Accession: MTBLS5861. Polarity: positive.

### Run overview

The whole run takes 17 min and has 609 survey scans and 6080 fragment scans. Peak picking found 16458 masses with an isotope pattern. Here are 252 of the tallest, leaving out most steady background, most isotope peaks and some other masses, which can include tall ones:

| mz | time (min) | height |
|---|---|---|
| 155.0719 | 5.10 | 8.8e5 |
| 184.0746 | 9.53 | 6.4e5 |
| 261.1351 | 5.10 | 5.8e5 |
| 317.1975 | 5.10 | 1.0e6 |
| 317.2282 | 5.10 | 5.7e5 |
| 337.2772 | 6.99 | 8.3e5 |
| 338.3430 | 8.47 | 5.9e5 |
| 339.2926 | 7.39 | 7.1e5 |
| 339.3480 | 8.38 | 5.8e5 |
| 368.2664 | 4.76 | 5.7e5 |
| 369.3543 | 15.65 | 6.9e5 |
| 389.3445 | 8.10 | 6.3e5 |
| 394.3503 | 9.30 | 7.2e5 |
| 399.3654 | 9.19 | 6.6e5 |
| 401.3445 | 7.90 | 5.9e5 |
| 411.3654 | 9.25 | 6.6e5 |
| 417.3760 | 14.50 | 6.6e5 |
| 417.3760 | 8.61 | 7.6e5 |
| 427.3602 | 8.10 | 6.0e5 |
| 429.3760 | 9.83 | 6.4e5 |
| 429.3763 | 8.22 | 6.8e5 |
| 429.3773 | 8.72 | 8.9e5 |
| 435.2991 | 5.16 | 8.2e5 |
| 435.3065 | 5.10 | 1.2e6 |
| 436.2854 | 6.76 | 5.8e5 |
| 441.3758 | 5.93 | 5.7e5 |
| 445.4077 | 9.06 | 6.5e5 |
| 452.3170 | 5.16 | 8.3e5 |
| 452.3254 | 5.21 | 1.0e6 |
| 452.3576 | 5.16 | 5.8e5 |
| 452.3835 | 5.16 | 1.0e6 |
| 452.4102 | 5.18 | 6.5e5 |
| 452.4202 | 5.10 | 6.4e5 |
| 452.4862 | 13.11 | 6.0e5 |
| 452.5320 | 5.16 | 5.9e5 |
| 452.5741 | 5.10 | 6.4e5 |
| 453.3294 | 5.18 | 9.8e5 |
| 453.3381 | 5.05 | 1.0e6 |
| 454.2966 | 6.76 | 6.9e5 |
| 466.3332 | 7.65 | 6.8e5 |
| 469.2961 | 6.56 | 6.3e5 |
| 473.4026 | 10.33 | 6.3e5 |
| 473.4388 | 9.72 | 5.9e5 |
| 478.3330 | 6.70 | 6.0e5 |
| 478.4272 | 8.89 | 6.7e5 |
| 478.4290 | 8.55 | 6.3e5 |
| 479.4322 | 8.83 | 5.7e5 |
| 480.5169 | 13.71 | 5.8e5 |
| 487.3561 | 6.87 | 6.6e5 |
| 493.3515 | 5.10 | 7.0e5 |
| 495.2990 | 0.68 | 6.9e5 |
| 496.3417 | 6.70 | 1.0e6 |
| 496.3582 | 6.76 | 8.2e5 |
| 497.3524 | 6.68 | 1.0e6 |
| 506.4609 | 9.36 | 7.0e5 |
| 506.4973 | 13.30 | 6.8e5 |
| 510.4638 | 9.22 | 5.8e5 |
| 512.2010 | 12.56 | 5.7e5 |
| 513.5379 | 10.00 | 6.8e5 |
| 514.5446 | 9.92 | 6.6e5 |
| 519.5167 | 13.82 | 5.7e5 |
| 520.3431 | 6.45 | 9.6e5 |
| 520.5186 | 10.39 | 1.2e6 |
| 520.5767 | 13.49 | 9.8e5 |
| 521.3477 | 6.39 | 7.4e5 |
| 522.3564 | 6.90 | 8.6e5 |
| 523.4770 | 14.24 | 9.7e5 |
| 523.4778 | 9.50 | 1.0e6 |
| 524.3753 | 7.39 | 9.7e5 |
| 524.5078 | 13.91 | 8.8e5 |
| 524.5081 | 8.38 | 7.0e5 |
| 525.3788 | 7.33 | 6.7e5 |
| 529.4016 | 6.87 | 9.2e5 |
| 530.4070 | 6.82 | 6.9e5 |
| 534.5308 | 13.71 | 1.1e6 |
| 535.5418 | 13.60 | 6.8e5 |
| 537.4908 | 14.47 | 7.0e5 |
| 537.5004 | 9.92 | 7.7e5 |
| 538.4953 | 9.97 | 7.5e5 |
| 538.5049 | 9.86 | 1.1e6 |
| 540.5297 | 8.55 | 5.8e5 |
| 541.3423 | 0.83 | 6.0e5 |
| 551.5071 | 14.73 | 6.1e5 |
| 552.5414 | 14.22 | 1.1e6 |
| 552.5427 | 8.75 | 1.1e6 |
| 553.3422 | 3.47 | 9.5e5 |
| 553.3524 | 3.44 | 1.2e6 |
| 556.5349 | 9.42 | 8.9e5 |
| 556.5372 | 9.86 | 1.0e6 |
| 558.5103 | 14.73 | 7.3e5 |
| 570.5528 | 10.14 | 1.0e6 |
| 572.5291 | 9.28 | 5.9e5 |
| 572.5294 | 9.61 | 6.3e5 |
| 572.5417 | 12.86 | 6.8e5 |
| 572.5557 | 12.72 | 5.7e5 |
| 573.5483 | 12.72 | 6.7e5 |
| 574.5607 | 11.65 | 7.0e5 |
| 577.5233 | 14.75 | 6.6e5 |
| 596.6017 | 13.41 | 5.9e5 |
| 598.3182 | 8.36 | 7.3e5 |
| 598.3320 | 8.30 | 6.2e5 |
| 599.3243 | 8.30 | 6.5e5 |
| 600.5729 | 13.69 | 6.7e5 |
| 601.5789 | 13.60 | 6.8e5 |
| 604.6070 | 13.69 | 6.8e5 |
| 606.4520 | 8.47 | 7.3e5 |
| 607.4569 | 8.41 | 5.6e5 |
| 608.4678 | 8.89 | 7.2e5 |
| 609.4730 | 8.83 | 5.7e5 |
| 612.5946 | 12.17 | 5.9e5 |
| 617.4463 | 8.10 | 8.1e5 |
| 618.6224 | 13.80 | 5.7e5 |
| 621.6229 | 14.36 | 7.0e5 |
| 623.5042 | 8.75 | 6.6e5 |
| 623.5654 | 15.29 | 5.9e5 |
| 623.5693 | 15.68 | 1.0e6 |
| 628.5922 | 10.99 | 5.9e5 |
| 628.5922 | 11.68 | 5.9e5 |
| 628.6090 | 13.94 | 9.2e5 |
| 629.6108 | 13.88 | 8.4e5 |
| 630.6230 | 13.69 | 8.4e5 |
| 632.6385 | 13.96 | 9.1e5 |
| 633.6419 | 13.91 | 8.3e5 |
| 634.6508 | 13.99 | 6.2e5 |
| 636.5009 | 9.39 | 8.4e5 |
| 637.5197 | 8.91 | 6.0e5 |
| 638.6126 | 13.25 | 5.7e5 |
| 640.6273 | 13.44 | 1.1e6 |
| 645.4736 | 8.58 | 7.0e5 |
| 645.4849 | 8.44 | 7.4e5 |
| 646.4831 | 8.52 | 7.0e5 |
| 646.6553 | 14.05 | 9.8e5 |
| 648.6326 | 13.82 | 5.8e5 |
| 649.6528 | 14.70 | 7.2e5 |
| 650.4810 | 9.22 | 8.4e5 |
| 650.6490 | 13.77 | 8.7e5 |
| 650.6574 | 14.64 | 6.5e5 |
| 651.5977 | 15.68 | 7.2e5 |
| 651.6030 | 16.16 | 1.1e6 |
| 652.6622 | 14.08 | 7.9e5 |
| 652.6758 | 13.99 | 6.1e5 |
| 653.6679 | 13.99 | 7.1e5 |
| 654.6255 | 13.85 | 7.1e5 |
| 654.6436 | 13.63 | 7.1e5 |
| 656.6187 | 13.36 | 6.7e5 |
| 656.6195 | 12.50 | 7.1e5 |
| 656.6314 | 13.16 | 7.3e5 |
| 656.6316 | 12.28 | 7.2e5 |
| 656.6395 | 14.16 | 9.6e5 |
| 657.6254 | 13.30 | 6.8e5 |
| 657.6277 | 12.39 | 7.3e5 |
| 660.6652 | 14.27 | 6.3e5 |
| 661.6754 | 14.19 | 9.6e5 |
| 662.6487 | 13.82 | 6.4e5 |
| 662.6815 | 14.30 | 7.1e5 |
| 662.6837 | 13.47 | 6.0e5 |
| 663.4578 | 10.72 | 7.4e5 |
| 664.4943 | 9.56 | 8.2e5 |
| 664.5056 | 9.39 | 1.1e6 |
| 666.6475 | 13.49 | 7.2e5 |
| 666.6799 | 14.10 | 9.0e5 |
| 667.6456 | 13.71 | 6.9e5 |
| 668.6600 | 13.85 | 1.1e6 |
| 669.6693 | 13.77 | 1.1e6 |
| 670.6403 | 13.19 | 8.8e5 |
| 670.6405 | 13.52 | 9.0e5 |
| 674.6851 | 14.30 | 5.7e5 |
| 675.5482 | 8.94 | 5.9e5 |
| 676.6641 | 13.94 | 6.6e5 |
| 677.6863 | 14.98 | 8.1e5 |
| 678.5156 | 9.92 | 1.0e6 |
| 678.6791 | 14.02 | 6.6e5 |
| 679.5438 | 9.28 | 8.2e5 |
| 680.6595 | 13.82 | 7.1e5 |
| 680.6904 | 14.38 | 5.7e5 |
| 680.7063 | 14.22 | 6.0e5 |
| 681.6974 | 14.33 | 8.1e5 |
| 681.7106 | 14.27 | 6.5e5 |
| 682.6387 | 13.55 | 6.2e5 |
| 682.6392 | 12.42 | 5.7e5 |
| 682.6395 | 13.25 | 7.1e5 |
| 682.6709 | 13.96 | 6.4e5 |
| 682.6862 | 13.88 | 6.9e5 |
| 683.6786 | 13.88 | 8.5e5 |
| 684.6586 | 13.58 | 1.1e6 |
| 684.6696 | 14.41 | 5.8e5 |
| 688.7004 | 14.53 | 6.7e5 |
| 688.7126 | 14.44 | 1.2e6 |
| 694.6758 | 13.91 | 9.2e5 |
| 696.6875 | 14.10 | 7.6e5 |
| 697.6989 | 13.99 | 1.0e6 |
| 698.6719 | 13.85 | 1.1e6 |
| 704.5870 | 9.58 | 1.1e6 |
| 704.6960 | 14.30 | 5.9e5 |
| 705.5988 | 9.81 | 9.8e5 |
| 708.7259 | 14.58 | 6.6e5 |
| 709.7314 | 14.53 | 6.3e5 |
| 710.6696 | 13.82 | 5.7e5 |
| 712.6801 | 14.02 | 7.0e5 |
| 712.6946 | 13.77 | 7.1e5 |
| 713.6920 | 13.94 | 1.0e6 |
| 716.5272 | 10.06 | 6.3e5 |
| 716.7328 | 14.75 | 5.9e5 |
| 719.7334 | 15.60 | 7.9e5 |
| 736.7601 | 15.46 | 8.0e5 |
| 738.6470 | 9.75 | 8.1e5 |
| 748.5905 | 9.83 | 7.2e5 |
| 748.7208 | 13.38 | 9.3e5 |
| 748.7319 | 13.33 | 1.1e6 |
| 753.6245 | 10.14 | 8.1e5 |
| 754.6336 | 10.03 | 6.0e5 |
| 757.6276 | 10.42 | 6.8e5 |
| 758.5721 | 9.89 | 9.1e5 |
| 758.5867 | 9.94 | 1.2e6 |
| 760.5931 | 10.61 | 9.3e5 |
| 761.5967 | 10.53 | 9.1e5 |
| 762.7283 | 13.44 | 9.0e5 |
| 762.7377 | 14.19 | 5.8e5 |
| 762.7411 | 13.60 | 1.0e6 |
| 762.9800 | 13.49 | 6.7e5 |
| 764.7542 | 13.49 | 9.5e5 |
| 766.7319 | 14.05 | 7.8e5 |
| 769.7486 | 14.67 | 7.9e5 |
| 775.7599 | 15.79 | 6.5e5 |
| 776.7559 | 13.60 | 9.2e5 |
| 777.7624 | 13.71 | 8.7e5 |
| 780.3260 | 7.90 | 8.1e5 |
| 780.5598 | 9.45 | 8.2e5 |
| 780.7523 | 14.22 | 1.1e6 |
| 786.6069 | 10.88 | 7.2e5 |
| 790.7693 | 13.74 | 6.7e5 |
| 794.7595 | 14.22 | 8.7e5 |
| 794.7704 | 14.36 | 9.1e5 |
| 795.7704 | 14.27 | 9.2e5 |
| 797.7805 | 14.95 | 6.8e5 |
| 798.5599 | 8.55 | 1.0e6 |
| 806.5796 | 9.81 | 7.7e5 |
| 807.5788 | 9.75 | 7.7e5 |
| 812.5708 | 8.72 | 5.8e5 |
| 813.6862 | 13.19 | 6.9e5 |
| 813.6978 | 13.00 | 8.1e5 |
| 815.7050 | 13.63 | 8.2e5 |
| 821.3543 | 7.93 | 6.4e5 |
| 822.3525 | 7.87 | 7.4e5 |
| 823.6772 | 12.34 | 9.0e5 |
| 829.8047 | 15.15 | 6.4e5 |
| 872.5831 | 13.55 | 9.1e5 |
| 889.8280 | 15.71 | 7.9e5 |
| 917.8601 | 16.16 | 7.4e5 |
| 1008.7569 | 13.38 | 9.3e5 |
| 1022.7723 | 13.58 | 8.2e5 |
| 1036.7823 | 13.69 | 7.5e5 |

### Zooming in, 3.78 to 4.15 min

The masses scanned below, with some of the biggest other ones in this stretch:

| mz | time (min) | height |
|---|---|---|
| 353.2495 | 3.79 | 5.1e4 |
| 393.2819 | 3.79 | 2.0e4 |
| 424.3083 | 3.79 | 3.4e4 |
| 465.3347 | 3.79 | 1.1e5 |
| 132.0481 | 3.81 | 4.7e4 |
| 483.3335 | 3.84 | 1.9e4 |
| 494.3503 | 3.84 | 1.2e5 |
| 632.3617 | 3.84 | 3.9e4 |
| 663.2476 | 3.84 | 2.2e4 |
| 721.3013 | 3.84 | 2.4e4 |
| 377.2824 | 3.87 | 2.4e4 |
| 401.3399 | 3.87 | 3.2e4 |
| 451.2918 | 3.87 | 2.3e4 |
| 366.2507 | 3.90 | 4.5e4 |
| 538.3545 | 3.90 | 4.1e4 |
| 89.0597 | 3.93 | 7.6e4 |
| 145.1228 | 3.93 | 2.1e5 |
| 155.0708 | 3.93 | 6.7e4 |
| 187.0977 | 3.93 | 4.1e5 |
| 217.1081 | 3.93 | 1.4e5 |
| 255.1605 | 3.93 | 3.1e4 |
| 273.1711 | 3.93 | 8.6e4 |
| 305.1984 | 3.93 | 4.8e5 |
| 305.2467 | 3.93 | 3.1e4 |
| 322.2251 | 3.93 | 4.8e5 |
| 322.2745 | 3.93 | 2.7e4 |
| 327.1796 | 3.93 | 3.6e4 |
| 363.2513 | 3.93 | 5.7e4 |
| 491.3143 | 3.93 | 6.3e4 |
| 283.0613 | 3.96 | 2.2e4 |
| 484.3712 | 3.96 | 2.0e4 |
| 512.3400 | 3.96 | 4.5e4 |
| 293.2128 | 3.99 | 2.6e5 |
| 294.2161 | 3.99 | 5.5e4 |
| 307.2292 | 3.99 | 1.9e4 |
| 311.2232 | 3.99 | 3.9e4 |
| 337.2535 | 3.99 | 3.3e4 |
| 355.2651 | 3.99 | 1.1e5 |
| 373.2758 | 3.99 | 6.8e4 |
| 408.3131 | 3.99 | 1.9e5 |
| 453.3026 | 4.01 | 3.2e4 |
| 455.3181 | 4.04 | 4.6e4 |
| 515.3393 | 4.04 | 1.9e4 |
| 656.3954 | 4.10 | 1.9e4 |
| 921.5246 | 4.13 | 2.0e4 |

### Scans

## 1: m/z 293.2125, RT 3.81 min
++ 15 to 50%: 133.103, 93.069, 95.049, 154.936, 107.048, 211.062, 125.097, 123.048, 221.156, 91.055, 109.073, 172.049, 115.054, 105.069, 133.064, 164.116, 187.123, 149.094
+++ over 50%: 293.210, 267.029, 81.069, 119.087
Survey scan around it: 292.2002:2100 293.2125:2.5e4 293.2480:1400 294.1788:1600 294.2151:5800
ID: Tentative composition C18H29O3+. Much of the strong signal is not assigned to this ion.

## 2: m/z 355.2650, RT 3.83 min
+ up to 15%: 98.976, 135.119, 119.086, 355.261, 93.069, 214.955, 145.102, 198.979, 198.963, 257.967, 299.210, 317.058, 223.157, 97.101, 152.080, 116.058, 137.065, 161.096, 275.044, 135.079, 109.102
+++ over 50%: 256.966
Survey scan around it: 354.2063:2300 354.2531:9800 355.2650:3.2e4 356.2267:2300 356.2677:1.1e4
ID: Tentative composition C24H35O2+. This scan alone may not settle the call. Much of the strong signal is not assigned to this ion.

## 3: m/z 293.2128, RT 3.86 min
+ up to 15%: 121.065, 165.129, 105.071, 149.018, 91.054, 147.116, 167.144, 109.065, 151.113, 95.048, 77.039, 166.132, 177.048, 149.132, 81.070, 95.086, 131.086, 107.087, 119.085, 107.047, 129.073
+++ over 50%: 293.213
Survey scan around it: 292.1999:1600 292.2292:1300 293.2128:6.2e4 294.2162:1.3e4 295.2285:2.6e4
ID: Ion formula C18H29O3+; adduct and structure open. Estimated probability 0.90.
Peak formulas, by exact mass: 293.213: C18H29O3+ (precursor) | 167.144: C11H19O+ | 151.113: C10H15O+ | 149.132: C11H17+ | 147.116: C11H15+ | 131.086: C10H11+ | 121.065: C8H9O+ | 109.065: C7H9O+ | 107.087: C8H11+ | 105.071: C8H9+ | 95.086: C7H11+ | 91.054: C7H7+ | 81.070: C6H9+ | 77.039: C6H5+

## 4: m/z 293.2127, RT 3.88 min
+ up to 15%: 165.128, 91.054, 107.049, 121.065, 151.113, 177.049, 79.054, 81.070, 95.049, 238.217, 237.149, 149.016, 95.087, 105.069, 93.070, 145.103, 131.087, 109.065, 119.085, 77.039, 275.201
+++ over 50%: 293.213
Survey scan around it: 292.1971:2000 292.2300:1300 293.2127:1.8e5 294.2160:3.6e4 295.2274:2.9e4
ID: Ion formula C18H29O3+; adduct and structure open. Estimated probability 0.99.
Peak formulas, by exact mass: 293.213: C18H29O3+ (precursor) | 275.201: C18H27O2+ | 237.149: C14H21O3+ | 165.128: C11H17O+ | 151.113: C10H15O+ | 145.103: C11H13+ | 131.087: C10H11+ | 121.065: C8H9O+ | 119.085: C9H11+ | 109.065: C7H9O+ | 107.049: C7H7O+ | 105.069: C8H9+ | 95.087: C7H11+ | 95.049: C6H7O+ | 93.070: C7H9+ | 91.054: C7H7+ | 81.070: C6H9+ | 79.054: C6H7+ | 77.039: C6H5+

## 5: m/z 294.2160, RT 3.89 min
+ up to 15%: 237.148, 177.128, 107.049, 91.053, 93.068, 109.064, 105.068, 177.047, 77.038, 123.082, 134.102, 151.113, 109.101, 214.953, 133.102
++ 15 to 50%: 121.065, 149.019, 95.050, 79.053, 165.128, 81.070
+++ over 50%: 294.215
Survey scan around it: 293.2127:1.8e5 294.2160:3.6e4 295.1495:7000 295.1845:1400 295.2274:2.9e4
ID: Likely formula C18H28O3 ([M+H]+, ion C18H29O3+). What was isolated is the M+1 isotope of that ion. Estimated probability 0.76.

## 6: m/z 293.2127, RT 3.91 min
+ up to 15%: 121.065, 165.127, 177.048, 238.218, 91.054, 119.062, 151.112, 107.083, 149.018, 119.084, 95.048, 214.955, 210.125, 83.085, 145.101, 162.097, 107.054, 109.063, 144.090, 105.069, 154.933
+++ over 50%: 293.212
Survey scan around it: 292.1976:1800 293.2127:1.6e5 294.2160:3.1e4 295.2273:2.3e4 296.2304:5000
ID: Ion formula C18H29O3+; adduct and structure open.

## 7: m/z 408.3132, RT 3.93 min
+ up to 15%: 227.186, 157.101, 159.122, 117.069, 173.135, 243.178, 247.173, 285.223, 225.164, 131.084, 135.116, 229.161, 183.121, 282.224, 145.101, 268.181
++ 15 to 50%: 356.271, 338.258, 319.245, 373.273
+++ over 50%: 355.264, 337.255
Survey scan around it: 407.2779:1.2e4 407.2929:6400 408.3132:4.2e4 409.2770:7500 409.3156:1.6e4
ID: Ion formula C24H42NO4+; adduct and structure open. This scan alone may not settle the call. Estimated probability 0.98.
Peak formulas, by exact mass: 373.273: C24H37O3+ | 355.264: C24H35O2+ | 337.255: C24H33O+ | 157.101: C12H13+ | 145.101: C11H13+

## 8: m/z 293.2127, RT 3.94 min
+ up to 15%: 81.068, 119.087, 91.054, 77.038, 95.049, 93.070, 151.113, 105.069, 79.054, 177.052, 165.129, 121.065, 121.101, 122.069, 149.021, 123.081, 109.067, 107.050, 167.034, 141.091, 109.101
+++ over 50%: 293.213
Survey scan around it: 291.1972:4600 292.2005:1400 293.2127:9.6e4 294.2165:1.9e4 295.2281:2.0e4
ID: Ion formula C18H29O3+; adduct and structure open. This scan alone may not settle the call.

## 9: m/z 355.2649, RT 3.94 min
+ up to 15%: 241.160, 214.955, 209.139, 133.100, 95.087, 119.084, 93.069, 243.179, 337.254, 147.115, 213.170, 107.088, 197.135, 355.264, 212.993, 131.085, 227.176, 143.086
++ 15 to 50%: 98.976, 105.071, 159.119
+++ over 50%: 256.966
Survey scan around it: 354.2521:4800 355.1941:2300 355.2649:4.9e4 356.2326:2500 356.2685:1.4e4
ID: Tentative composition C24H35O2+. Much of the strong signal is not assigned to this ion.

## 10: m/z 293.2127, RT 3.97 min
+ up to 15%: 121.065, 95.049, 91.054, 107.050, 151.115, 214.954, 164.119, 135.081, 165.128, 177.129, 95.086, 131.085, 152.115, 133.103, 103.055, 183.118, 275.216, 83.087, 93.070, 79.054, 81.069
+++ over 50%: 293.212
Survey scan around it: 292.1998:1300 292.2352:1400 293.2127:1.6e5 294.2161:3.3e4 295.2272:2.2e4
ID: Ion formula C18H29O3+; adduct and structure open. Estimated probability 1.00.
Peak formulas, by exact mass: 293.212: C18H29O3+ (precursor) | 177.129: C12H17O+ | 165.128: C11H17O+ | 135.081: C9H11O+ | 131.085: C10H11+ | 121.065: C8H9O+ | 107.050: C7H7O+ | 103.055: C8H7+ | 95.086: C7H11+ | 95.049: C6H7O+ | 93.070: C7H9+ | 91.054: C7H7+ | 81.069: C6H9+ | 79.054: C6H7+

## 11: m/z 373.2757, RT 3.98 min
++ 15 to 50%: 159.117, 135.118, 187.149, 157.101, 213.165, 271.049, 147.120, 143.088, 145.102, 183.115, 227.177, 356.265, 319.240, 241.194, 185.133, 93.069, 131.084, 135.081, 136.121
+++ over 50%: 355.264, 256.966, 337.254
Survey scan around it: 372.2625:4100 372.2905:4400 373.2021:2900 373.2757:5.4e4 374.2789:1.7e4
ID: Likely formula C24H40O5 ([M+H-2H2O]+, ion C24H37O3+).

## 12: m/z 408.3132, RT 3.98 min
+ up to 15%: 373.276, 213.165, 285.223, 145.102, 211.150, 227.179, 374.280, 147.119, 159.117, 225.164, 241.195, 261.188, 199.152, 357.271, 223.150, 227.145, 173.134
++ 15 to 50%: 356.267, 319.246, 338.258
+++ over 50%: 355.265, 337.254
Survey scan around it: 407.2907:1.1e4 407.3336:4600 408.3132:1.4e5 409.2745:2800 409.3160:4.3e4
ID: Ion formula C24H42NO4+; adduct and structure open. Estimated probability 0.98. Class: Steroids and steroid derivatives. This scan alone may not settle the call.
Peak formulas, by exact mass: 373.276: C24H37O3+ | 355.265: C24H35O2+ | 337.254: C24H33O+ | 223.150: C17H19+ | 213.165: C16H21+ | 159.117: C12H15+ | 145.102: C11H13+

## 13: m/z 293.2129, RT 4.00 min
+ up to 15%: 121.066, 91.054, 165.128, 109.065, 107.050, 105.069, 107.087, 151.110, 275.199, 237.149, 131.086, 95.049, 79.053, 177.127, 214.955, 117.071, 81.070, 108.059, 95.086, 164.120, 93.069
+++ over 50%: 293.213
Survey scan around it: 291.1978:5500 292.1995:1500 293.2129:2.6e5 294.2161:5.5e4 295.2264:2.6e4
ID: Ion formula C18H29O3+; adduct and structure open. Estimated probability 0.99.
Peak formulas, by exact mass: 293.213: C18H29O3+ (precursor) | 237.149: C14H21O3+ | 165.128: C11H17O+ | 164.120: C11H16O+• | 131.086: C10H11+ | 117.071: C9H9+ | 109.065: C7H9O+ | 107.087: C8H11+ | 107.050: C7H7O+ | 105.069: C8H9+ | 95.086: C7H11+ | 95.049: C6H7O+ | 91.054: C7H7+ | 81.070: C6H9+ | 79.053: C6H7+

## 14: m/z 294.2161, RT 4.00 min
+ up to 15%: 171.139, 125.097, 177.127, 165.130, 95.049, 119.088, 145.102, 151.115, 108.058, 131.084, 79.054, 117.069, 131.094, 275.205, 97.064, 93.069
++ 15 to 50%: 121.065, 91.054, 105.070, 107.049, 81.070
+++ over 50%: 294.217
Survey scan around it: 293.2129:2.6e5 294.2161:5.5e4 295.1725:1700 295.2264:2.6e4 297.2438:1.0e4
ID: Tentative composition C18H29O3+. What was isolated is the M+1 isotope of that ion. Estimated probability 0.90.

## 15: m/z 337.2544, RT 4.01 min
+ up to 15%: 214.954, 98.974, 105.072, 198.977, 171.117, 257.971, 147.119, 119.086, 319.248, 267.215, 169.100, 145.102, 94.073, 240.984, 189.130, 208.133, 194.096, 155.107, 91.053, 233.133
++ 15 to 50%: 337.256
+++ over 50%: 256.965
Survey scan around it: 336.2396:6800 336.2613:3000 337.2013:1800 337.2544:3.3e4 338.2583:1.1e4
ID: Appears at about the same time as scan 7, which has this ion among its fragments, so it may be a piece broken off in the ion source. Without that clue: Tentative composition C24H33O+. Another ion of the same compound would help confirm this. Much of the strong signal is not assigned to this ion.

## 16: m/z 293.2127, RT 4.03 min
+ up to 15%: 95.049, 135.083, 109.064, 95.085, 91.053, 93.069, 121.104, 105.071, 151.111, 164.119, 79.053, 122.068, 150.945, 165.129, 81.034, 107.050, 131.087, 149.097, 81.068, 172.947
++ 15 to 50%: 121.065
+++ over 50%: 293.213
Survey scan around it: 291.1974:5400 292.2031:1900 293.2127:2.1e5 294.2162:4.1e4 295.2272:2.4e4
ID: Ion formula C18H29O3+; adduct and structure open. This scan alone may not settle the call.

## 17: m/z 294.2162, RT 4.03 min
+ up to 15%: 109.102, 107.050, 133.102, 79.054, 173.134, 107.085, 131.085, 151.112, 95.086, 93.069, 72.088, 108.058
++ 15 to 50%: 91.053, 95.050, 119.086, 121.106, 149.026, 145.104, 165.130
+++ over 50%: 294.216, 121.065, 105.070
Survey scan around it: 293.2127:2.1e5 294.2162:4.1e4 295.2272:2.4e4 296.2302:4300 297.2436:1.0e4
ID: Ion formula C18H29O3+; adduct and structure open. What was isolated is the M+1 isotope of that ion. Estimated probability 0.93.

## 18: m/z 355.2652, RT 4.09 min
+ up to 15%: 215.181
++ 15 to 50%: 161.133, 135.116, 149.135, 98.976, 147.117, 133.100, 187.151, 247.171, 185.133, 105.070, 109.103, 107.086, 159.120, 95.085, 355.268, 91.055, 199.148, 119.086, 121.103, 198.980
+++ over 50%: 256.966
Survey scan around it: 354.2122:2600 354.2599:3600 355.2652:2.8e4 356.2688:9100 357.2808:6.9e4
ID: Tentative composition C24H35O2+. This scan alone may not settle the call.

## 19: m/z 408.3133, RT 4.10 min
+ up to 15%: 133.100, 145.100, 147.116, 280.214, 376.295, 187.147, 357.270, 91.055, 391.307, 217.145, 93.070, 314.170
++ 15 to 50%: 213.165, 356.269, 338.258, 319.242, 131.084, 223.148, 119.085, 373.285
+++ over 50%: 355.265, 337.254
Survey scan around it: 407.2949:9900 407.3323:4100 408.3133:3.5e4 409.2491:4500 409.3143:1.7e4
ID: Ion formula C24H42NO4+; adduct and structure open. Estimated probability 1.00. Class: Steroids and steroid derivatives.
Peak formulas, by exact mass: 355.265: C24H35O2+ | 337.254: C24H33O+ | 319.242: C24H31+ | 223.148: C17H19+ | 217.145: C11H21O4+ | 213.165: C16H21+ | 119.085: C9H11+ | 93.070: C7H9+ | 91.055: C7H7+

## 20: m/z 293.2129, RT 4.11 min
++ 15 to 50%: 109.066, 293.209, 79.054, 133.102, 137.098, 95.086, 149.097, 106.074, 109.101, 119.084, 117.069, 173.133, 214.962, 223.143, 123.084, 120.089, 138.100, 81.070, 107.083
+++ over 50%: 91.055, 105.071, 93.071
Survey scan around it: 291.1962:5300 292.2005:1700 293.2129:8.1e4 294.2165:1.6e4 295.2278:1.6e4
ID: Ion formula C18H29O3+; adduct and structure open. Estimated probability 0.98.
Peak formulas, by exact mass: 293.209: C18H29O3+ (precursor) | 173.133: C13H17+ | 149.097: C10H13O+ | 133.102: C10H13+ | 109.101: C8H13+ | 109.066: C7H9O+ | 105.071: C8H9+ | 95.086: C7H11+ | 93.071: C7H9+ | 91.055: C7H7+ | 81.070: C6H9+ | 79.054: C6H7+
Candidates, with the chance of each: 2-(3,5-dihydroxy-1-adamantyl)propan-2-yl 2-methylbutanoate, CCC(C)C(=O)OC(C)(C)C12CC3CC(O)(CC(O)(C3)C1)C2 as [M+H-H2O]+: 5% | CC1=C(C=CC(C)OC(=O)CC(C)C)C(C)(C)CCC1=O as [M+H]+: 4% | CCCCC(=O)OC(C)C=CC1=C(C)C(=O)CCC1(C)C as [M+H]+: 4% | other: 87%

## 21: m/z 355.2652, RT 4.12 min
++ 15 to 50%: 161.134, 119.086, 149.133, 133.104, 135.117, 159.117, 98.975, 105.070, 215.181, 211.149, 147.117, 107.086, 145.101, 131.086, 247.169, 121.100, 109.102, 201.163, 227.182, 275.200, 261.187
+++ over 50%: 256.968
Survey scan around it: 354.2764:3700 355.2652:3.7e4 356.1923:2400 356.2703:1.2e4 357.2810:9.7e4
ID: Ion formula C24H35O2+; adduct and structure open. Possibly formed in the source. Estimated probability 0.92.
Peak formulas, by exact mass: 275.200: C18H27O2+ | 261.187: C17H25O2+ | 247.169: C16H23O2+ | 215.181: C16H23+ | 211.149: C16H19+ | 159.117: C12H15+ | 149.133: C11H17+ | 147.117: C11H15+ | 145.101: C11H13+ | 135.117: C10H15+ | 131.086: C10H11+ | 119.086: C9H11+ | 109.102: C8H13+ | 107.086: C8H11+ | 105.070: C8H9+

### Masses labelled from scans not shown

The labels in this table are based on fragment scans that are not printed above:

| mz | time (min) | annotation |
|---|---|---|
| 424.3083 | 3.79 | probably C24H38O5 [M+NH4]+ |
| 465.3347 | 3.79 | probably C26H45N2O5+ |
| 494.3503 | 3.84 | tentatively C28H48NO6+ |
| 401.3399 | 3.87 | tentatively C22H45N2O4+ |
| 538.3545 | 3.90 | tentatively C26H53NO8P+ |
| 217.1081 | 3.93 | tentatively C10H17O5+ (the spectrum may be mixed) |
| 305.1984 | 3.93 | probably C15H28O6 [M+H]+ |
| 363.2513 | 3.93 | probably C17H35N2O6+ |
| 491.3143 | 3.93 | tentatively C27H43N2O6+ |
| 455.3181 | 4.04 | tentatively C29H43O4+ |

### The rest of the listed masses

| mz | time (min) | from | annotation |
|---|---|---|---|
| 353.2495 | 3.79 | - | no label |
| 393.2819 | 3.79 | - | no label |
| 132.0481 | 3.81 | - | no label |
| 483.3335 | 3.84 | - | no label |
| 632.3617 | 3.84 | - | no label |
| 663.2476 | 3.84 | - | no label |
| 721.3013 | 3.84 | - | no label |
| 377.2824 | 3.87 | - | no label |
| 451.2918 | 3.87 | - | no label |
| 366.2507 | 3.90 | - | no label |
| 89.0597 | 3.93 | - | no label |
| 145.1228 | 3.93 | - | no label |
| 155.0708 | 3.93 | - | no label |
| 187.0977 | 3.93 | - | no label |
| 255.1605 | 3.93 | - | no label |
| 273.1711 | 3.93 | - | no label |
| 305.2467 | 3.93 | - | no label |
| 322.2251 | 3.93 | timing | probably [M+NH4]+ of the molecule that gives 305.1984 (C15H28O6) |
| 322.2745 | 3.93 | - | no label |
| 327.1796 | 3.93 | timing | probably [M+Na]+ of the molecule that gives 305.1984 (C15H28O6) |
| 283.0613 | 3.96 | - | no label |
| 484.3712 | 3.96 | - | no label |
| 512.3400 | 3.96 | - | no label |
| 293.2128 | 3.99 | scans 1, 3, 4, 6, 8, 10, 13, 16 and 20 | tentatively C18H29O3+ (the spectrum may be mixed) |
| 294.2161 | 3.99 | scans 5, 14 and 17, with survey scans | probably an isotope peak of 293.2128 |
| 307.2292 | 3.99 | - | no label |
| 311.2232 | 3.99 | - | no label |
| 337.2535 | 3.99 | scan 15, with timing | C24H33O+, probably an in-source fragment of the molecule that gives 408.3131 (C24H42NO4+) |
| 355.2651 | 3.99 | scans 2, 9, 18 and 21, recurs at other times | tentatively C24H35O2+ (the spectrum may be mixed) (perhaps background, or a peak's tail) |
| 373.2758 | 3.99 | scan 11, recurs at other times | probably C24H40O5 [M+H-2H2O]+ (perhaps background, or a peak's tail) |
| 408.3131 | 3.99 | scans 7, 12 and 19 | probably C24H42NO4+ |
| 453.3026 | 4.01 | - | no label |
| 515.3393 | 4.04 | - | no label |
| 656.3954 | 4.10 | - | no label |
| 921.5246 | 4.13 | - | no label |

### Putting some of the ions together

- At 3.93 min, 3 masses probably come from one molecule, C15H28O6: 305.1984 [M+H]+, 327.1796 [M+Na]+ and 322.2251 [M+NH4]+.